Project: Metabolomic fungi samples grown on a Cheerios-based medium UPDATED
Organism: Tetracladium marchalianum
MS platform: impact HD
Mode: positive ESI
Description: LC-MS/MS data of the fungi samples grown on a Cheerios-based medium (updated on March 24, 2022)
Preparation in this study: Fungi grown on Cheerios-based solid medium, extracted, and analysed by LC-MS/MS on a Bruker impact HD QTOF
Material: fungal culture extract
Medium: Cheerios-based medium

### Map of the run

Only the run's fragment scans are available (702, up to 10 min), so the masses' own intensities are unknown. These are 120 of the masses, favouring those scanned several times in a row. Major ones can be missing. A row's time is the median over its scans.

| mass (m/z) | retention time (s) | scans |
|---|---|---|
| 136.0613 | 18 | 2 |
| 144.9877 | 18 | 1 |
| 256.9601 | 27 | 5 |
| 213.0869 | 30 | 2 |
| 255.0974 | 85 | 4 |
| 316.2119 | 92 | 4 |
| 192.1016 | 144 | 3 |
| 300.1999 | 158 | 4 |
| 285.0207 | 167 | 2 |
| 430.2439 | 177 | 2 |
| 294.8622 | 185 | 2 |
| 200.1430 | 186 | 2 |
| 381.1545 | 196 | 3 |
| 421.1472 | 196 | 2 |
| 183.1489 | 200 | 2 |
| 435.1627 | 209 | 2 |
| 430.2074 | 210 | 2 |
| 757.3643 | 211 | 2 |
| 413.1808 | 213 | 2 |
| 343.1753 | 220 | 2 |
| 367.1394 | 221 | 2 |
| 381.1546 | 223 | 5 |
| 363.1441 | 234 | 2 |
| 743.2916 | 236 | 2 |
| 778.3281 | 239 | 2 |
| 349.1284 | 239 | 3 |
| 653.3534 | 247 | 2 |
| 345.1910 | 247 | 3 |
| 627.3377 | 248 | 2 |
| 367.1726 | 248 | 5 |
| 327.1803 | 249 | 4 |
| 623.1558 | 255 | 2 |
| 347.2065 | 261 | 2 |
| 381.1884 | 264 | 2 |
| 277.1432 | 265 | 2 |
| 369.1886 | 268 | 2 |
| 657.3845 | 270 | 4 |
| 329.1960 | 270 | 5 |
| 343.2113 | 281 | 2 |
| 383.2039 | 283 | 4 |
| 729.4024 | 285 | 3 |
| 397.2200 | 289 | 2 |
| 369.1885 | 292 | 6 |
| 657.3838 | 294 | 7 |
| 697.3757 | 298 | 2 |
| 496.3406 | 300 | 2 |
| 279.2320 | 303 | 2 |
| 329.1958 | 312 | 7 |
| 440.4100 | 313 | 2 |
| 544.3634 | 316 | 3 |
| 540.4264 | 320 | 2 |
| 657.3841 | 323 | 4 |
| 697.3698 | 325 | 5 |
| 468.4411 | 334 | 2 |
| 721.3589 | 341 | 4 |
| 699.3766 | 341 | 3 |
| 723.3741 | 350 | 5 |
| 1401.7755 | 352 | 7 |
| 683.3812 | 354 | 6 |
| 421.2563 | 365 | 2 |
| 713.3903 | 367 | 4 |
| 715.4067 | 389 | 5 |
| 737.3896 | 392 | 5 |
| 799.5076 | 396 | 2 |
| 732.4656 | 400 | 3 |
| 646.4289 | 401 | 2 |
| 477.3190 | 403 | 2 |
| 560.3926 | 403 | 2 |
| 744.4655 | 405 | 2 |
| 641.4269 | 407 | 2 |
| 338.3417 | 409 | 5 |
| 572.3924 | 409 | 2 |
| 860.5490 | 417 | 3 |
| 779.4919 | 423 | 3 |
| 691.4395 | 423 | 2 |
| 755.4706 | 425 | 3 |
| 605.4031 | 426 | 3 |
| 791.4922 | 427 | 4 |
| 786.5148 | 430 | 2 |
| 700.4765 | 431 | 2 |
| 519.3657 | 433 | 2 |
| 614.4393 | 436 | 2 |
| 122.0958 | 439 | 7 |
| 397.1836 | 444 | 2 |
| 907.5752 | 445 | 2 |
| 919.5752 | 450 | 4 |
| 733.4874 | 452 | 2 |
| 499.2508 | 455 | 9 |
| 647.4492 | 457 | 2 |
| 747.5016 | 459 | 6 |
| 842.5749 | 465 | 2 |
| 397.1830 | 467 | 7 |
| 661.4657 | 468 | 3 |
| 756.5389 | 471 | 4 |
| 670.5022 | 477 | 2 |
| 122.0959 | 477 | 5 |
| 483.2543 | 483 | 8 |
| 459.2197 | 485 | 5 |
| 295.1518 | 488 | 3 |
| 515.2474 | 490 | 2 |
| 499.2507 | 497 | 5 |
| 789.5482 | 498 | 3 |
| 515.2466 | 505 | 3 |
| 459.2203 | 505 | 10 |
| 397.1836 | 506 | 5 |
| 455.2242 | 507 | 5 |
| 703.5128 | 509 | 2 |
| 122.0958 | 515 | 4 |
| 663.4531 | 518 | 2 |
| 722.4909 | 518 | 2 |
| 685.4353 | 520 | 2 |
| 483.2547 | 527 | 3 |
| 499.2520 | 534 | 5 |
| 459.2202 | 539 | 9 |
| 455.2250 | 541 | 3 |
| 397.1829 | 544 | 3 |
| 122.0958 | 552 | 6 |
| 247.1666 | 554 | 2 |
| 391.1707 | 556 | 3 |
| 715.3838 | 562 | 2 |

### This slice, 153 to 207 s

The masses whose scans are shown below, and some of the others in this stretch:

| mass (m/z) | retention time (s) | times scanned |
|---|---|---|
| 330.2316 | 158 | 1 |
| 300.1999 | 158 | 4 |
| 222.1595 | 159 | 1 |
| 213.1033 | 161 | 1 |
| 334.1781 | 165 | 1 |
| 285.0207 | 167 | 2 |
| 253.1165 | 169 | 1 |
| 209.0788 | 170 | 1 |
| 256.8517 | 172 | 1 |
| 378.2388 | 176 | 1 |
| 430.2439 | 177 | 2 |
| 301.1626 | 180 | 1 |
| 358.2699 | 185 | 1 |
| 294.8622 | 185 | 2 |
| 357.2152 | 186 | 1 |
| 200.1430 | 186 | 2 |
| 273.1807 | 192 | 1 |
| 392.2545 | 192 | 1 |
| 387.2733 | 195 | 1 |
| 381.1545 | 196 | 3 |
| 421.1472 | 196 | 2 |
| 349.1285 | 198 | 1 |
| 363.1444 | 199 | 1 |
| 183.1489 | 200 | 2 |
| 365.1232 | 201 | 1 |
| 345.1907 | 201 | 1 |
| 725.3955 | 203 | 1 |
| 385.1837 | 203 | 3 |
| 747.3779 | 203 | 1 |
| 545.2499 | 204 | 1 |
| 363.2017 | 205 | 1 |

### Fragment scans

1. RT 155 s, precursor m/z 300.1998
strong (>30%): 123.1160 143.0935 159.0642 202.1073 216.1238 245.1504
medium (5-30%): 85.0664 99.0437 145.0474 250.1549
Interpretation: By mass alone: 123.1160 C9H15+. No formula scored well. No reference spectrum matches.

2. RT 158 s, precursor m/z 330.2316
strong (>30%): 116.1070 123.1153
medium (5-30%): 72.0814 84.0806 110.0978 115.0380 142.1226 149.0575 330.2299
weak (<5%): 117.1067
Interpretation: By mass alone: 142.1226 C8H16NO+, 116.1070 C6H14NO+, 115.0380 C5H7O3+, 84.0806 C5H10N+, 72.0814 C4H10N+. No formula scored well. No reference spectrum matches.

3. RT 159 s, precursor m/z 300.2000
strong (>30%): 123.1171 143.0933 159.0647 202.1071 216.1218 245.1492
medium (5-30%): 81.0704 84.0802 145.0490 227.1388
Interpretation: By mass alone: 123.1171 C9H15+, 84.0802 C5H10N+, 81.0704 C6H9+. No formula scored well. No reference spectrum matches.

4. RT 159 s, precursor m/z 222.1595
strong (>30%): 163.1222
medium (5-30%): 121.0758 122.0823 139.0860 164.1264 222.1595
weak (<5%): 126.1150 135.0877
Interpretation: By mass alone: 163.1222 C10H15N2+, 121.0758 C7H9N2+. Formula candidates: C12H20N3O+ 0.11. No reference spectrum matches.

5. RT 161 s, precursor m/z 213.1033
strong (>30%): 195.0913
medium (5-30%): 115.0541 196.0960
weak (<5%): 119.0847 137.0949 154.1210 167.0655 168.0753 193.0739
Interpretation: Ion C13H13N2O+, likely [M+H]+ of C13H12N2O; structure open. A better scan would help confirm this.
Possible structures for C13H12N2O [M+H]+ (probability): Cordysinin C, CC(O)c1nccc2c1[nH]c1ccccc12: 13% | 2-(1H-perimidin-2-yl)ethanol, OCCC1=Nc2cccc3cccc(c23)N1: 4% | 2-(9H-beta-Carbolin-1-yl)ethanol, OCCc1nccc2c1[nH]c1ccccc12: 4% | none of these: 79%
Assigned peaks: 115.0541 = C9H7+ (C4H6N2O lost) | 195.0913 = C13H11N2+ (H2O lost)

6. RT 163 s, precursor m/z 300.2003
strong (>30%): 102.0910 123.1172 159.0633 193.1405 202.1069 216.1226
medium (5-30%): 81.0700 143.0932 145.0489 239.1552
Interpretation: Likely magnesium adduct ion: MgC12H31NO4Na+.

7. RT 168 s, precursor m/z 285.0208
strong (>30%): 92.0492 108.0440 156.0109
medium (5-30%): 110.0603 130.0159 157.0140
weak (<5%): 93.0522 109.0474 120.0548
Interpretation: [M+H]+ of Sulfachloropyridazine (C10H9ClN4O2S); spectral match. Nc1ccc(S(=O)(=O)Nc2ccc(Cl)nn2)cc1.
Assigned peaks: 92.0492 = C6H6N+ | 108.0440 = C6H6NO+ | 110.0603 = C6H8NO+ | 120.0548 = C6H6N3+ | 130.0159 = C4H5ClN3+ | 156.0109 = C6H6NO2S+

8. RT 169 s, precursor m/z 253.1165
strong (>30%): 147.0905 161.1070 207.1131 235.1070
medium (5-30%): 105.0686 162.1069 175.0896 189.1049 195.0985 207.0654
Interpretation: [M+H]+ of C12H16N2O4; a weak lead is 3-ethyl-2,5-pyrazinedipropanoic acid, CCc1nc(CCC(=O)O)cnc1CCC(=O)O or something close to it. Likely class: Diazines.
Possible structures for C12H16N2O4 [M+H]+ (probability): 3-ethyl-2,5-pyrazinedipropanoic acid, CCc1nc(CCC(=O)O)cnc1CCC(=O)O: 43% | Cc1nc(CCC(=O)O)c(C)nc1CCC(=O)O: 11% | O=C(O)CCCc1cnc(CCCC(=O)O)cn1 (in silico): 3% | none of these: 43%
Assigned peaks: 105.0686 = C8H9+ | 147.0905 = C9H11N2+ | 161.1070 = C10H13N2+ (C2H4O4 lost) | 207.0654 = C11H11O4+ (CH6N2 lost) | 207.1131 = C11H15N2O2+ (CH2O2 lost) | 235.1070 = C12H15N2O3+ (H2O lost)

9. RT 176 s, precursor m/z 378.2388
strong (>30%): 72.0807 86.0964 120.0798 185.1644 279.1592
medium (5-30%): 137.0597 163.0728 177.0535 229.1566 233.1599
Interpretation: Ion C20H32N3O4+, likely [M+H]+ of C20H31N3O4; structure open.
Possible structures for C20H31N3O4 [M+H]+ (probability): Leu-Val-Phe, CC(C)CC(N)C(=O)NC(C(=O)NC(Cc1ccccc1)C(=O)O)C(C)C: 19% | Ile-Val-Phe, CCC(C)C(N)C(=O)NC(C(=O)NC(Cc1ccccc1)C(=O)O)C(C)C: 10% | Val-Ile-Phe, CCC(C)C(NC(=O)C(N)C(C)C)C(=O)NC(Cc1ccccc1)C(=O)O: 7% | Val-Leu-Phe, CC(C)CC(NC(=O)C(N)C(C)C)C(=O)NC(Cc1ccccc1)C(=O)O: 6% | none of these: 58%
Assigned peaks: 72.0807 = C4H10N+ | 86.0964 = C5H12N+ | 120.0798 = C8H10N+ | 163.0728 = C8H9N3O+• | 177.0535 = C10H9O3+ | 185.1644 = C10H21N2O+ | 229.1566 = C14H19N3+• | 279.1592 = C16H23O4+ (C4H9N3 lost)

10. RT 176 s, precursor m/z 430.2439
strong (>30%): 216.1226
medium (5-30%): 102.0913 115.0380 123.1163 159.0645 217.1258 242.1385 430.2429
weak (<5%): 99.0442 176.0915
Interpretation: [M+H]+ of C21H35NO8, probably COC(=O)CCC(=O)OCCN1C(C)(C)CC(OC(=O)CCC(=O)OC)CC1(C)C. Likely class: Carboxylic acids and derivatives.
Possible structures for C21H35NO8 [M+H]+ (probability): COC(=O)CCC(=O)OCCN1C(C)(C)CC(OC(=O)CCC(=O)OC)CC1(C)C: 78% | none of these: 22%
Assigned peaks: 102.0913 = C5H12NO+ | 115.0380 = C5H7O3+ | 123.1163 = C9H15+ | 159.0645 = C7H11O4+ | 216.1226 = C10H18NO4+ | 242.1385 = C12H20NO4+ | 430.2429 = precursor

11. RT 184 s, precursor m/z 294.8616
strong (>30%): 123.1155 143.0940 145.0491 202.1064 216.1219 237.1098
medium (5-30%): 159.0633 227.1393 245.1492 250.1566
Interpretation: No formula scored well. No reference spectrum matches.

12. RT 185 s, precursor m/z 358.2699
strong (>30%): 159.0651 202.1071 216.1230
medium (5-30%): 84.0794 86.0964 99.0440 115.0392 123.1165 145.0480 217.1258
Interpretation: Formula candidates: C18H36N3O4+ 0.88. Top candidate: [M+H]+ of C18H35N3O4. Assuming C18H36N3O4+: fragments: 216.1230 C10H18NO4+, 202.1071 C9H16NO4+, 159.0651 C7H11O4+, 123.1165 C9H15+, 115.0392 C5H7O3+, 99.0440 C5H7O2+, 86.0964 C5H12N+. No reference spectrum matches.

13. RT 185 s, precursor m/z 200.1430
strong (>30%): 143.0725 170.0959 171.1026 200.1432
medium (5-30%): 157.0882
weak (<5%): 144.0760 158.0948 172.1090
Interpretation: Ion C14H18N+, likely [M+H]+ of C14H17N; structure open.
Assigned peaks: 143.0725 = C10H9N+• | 157.0882 = C11H11N+• | 170.0959 = C12H12N+ (C2H6 lost) | 200.1432 = precursor

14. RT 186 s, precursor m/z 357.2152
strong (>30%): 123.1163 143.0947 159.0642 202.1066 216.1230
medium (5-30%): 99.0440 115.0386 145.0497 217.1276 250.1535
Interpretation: Likely magnesium adduct ion: MgC17H34N2O2Cl+.

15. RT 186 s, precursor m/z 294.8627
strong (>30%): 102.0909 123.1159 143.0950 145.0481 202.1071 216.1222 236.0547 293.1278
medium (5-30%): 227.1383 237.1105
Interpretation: No formula scored well. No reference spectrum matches.

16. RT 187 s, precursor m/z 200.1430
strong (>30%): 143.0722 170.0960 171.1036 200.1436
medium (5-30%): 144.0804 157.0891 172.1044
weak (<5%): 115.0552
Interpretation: Ion C14H18N+, likely [M+H]+ of C14H17N; structure open. Likely class: Quinolines and derivatives.
Assigned peaks: 143.0722 = C10H9N+• | 144.0804 = C10H10N+ (C4H8 lost) | 170.0960 = C12H12N+ (C2H6 lost) | 171.1036 = C12H13N+• | 200.1436 = precursor

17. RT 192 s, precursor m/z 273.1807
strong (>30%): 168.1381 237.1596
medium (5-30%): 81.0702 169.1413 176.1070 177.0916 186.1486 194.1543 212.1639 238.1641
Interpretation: Formula C13H24N2O4 ([M+H]+), rings plus double bonds: 3. No structure assigned.
Assigned peaks: 81.0702 = C6H9+ | 168.1381 = C10H18NO+ | 176.1070 = C11H14NO+ | 177.0916 = C11H13O2+ | 186.1486 = C10H20NO2+ (C3H5NO2 lost) | 194.1543 = C12H20NO+ (CH5NO3 lost) | 212.1639 = C12H22NO2+ (CH3NO2 lost) | 237.1596 = C13H21N2O2+ (2 H2O lost)

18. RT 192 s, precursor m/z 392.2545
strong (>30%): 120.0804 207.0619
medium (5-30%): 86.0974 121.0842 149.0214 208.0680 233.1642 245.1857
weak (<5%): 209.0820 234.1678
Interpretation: Ion C21H34N3O4+, likely [M+H]+ of C21H33N3O4; structure open.
Possible structures for C21H33N3O4 [M+H]+ (probability): Phe-Ile-Ile, CCC(C)C(NC(=O)C(NC(=O)C(N)Cc1ccccc1)C(C)CC)C(=O)O: 10% | Phe-Leu-Ile, CCC(C)C(NC(=O)C(CC(C)C)NC(=O)C(N)Cc1ccccc1)C(=O)O: 9% | Phe-Ile-Leu, CCC(C)C(NC(=O)C(N)Cc1ccccc1)C(=O)NC(CC(C)C)C(=O)O: 8% | Leu-Phe-Leu, CC(C)CC(N)C(=O)NC(Cc1ccccc1)C(=O)NC(CC(C)C)C(=O)O: 8% | Phe-Leu-Leu, CC(C)CC(NC(=O)C(CC(C)C)NC(=O)C(N)Cc1ccccc1)C(=O)O: 7% | none of these: 58%
Assigned peaks: 120.0804 = C8H10N+ | 233.1642 = C14H21N2O+ | 245.1857 = C12H25N2O3+

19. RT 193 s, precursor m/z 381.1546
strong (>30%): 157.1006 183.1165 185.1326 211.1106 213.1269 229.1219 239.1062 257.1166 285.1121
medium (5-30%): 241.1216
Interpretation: Ion C19H25O8+, likely [M+H]+ of C19H24O8; structure open.
Assigned peaks: 157.1006 = C12H13+ | 183.1165 = C14H15+ | 185.1326 = C14H17+ | 211.1106 = C15H15O+ | 213.1269 = C15H17O+ | 229.1219 = C15H17O2+ | 239.1062 = C16H15O2+ | 241.1216 = C16H17O2+ | 257.1166 = C16H17O3+ | 285.1121 = C17H17O4+

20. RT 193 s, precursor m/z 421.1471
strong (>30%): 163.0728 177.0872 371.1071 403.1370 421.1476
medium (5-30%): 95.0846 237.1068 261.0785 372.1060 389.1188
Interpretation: Neutral losses: H2O to 403.1370, CH4O to 389.1188. By mass alone: 95.0846 C7H11+. No formula scored well. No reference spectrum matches.

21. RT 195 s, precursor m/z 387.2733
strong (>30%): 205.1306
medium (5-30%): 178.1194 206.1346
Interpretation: Ion formula C20H36N4NaO2+; adduct and structure open.
Assigned peaks: 178.1194 = C9H17NNaO+ | 205.1306 = C10H18N2NaO+

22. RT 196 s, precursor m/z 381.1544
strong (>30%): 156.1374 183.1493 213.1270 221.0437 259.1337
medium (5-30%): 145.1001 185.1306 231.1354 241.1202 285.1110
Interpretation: Tentative composition C19H25O8+. A better scan would help confirm this.

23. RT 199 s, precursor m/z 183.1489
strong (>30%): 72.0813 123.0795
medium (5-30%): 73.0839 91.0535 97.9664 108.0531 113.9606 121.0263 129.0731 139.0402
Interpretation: Tentative composition C10H19N2O+. A better scan would help confirm this.
Assigned peaks: 72.0813 = C4H10N+ | 91.0535 = C7H7+ | 123.0795 = C8H11O+ (C2H8N2 lost)

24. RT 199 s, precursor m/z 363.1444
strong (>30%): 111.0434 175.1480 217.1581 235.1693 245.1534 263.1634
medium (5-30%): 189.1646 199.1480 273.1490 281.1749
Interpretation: Tentative composition C19H23O7+.
Assigned peaks: 111.0434 = C6H7O2+ | 175.1480 = C13H19+ | 199.1480 = C15H19+ | 217.1581 = C15H21O+ | 245.1534 = C16H21O2+ | 263.1634 = C16H23O3+ (C3O4 lost) | 273.1490 = C17H21O3+ (C2H2O4 lost)

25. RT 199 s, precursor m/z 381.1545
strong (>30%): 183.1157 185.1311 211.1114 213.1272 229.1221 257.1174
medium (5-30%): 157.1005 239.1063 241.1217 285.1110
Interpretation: Ion C19H25O8+, likely [M+H]+ of C19H24O8; structure open.
Assigned peaks: 157.1005 = C12H13+ | 183.1157 = C14H15+ | 185.1311 = C14H17+ | 211.1114 = C15H15O+ | 213.1272 = C15H17O+ | 229.1221 = C15H17O2+ | 239.1063 = C16H15O2+ | 241.1217 = C16H17O2+ | 257.1174 = C16H17O3+ | 285.1110 = C17H17O4+

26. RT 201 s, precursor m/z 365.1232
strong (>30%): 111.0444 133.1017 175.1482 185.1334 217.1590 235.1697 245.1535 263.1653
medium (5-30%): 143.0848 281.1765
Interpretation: By mass alone: 143.0848 C11H11+, 133.1017 C10H13+, 111.0444 C6H7O2+. No formula scored well. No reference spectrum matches.

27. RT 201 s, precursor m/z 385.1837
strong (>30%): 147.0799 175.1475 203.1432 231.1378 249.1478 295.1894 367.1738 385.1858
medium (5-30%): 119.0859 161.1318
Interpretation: Tentative composition C19H29O8+.
Assigned peaks: 119.0859 = C9H11+ | 147.0799 = C10H11O+ | 161.1318 = C12H17+ | 175.1475 = C13H19+ | 203.1432 = C14H19O+ | 231.1378 = C15H19O2+ | 249.1478 = C15H21O3+ | 295.1894 = C17H27O4+ (C2H2O4 lost) | 367.1738 = C19H27O7+ (H2O lost) | 385.1858 = precursor

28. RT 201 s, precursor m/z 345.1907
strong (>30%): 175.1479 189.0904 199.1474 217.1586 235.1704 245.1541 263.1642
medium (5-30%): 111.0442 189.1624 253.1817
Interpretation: Ion C17H29O7+, likely [M+H]+ of C17H28O7; structure open.
Possible structures for C17H28O7 [M+H]+ (probability): 3-hydroxytetradec-13-ene-1,3,4-tricarboxylic acid, C=CCCCCCCCCC(C(=O)O)C(O)(CCC(=O)O)C(=O)O: 10% | O=C1CCC(C(=O)O)(C(CCCCCCCCCCO)C(=O)O)O1: 6% | O=C(O)CCCCCCCCCCC(=O)CC(CC(=O)O)C(=O)O (in silico): 3% | none of these: 81%
Assigned peaks: 111.0442 = C6H7O2+ | 175.1479 = C13H19+ | 189.0904 = C12H13O2+ | 189.1624 = C14H21+ | 199.1474 = C15H19+ | 217.1586 = C15H21O+ | 245.1541 = C16H21O2+ | 263.1642 = C16H23O3+

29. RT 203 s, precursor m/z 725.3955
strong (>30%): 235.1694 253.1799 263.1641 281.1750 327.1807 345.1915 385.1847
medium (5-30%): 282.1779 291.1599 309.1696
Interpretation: Tentative composition C34H61O16+.
Assigned peaks: 235.1694 = C15H23O2+ | 253.1799 = C15H25O3+ | 263.1641 = C16H23O3+ | 281.1750 = C16H25O4+ | 291.1599 = C17H23O4+ | 309.1696 = C17H25O5+ | 327.1807 = C17H27O6+ | 345.1915 = C17H29O7+ | 385.1847 = C19H29O8+

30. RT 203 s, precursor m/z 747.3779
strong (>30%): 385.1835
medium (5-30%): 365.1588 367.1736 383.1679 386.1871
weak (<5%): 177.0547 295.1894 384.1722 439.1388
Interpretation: Tentative composition C34H60NaO16+. This ion alone may not settle the call.
Assigned peaks: 295.1894 = C17H27O4+ | 365.1588 = C19H25O7+

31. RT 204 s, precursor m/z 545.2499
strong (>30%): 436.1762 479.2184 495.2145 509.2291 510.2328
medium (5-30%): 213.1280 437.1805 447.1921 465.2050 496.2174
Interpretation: Neutral losses: 2 H2O to 509.2291. No formula scored well. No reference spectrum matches.

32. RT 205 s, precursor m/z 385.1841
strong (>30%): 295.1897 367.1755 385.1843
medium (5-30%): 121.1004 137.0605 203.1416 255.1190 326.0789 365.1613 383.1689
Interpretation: Tentative composition C19H29O8+. A better scan would help confirm this.

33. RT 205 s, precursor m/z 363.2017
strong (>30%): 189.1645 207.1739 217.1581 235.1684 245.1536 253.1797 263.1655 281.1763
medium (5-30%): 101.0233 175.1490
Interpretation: By mass alone: 101.0233 C4H5O3+. No formula scored well. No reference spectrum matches.

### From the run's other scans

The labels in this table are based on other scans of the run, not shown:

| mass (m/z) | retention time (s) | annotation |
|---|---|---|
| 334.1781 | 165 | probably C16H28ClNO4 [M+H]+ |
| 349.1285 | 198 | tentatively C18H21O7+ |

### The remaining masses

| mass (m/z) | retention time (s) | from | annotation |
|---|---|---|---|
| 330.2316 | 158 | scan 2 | unknown |
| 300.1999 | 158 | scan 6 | probably a magnesium adduct ion |
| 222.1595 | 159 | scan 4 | unknown |
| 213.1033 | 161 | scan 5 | probably C13H12N2O [M+H]+ |
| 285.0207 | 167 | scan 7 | putatively Sulfachloropyridazine, C10H9ClN4O2S [M+H]+, often an added standard |
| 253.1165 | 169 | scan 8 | tentatively 3-ethyl-2,5-pyrazinedipropanoic acid or an isomer, C12H16N2O4 [M+H]+ |
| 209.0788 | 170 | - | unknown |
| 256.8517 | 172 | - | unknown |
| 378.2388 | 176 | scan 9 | probably C20H31N3O4 [M+H]+ |
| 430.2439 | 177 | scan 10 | likely COC(=O)CCC(=O)OCCN1C(C)(C)CC(OC(=O)CCC(=O)OC)CC1(C)C, C21H35NO8 [M+H]+, usually a lab contaminant |
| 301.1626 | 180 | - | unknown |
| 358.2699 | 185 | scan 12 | unknown |
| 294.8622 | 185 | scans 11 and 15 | unknown |
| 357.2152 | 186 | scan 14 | probably a magnesium adduct ion |
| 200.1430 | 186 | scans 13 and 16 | probably C14H17N [M+H]+ |
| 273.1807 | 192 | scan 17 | probably C13H24N2O4 [M+H]+ |
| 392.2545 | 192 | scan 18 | probably C21H33N3O4 [M+H]+ |
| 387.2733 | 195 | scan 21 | C20H36N4NaO2+ |
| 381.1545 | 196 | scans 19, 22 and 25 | probably C19H24O8 [M+H]+ |
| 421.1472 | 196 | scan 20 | unknown |
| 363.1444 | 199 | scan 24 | tentatively C19H23O7+ |
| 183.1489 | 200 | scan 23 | tentatively C10H19N2O+ |
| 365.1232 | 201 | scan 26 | unknown |
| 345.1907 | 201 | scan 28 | probably C17H28O7 [M+H]+ |
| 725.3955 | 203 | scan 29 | tentatively C34H61O16+ |
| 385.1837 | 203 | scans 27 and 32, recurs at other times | tentatively C19H29O8+ (perhaps background, or a peak's tail) |
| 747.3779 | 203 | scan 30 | tentatively C34H60NaO16+ |
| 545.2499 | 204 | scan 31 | unknown |
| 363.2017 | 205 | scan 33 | unknown |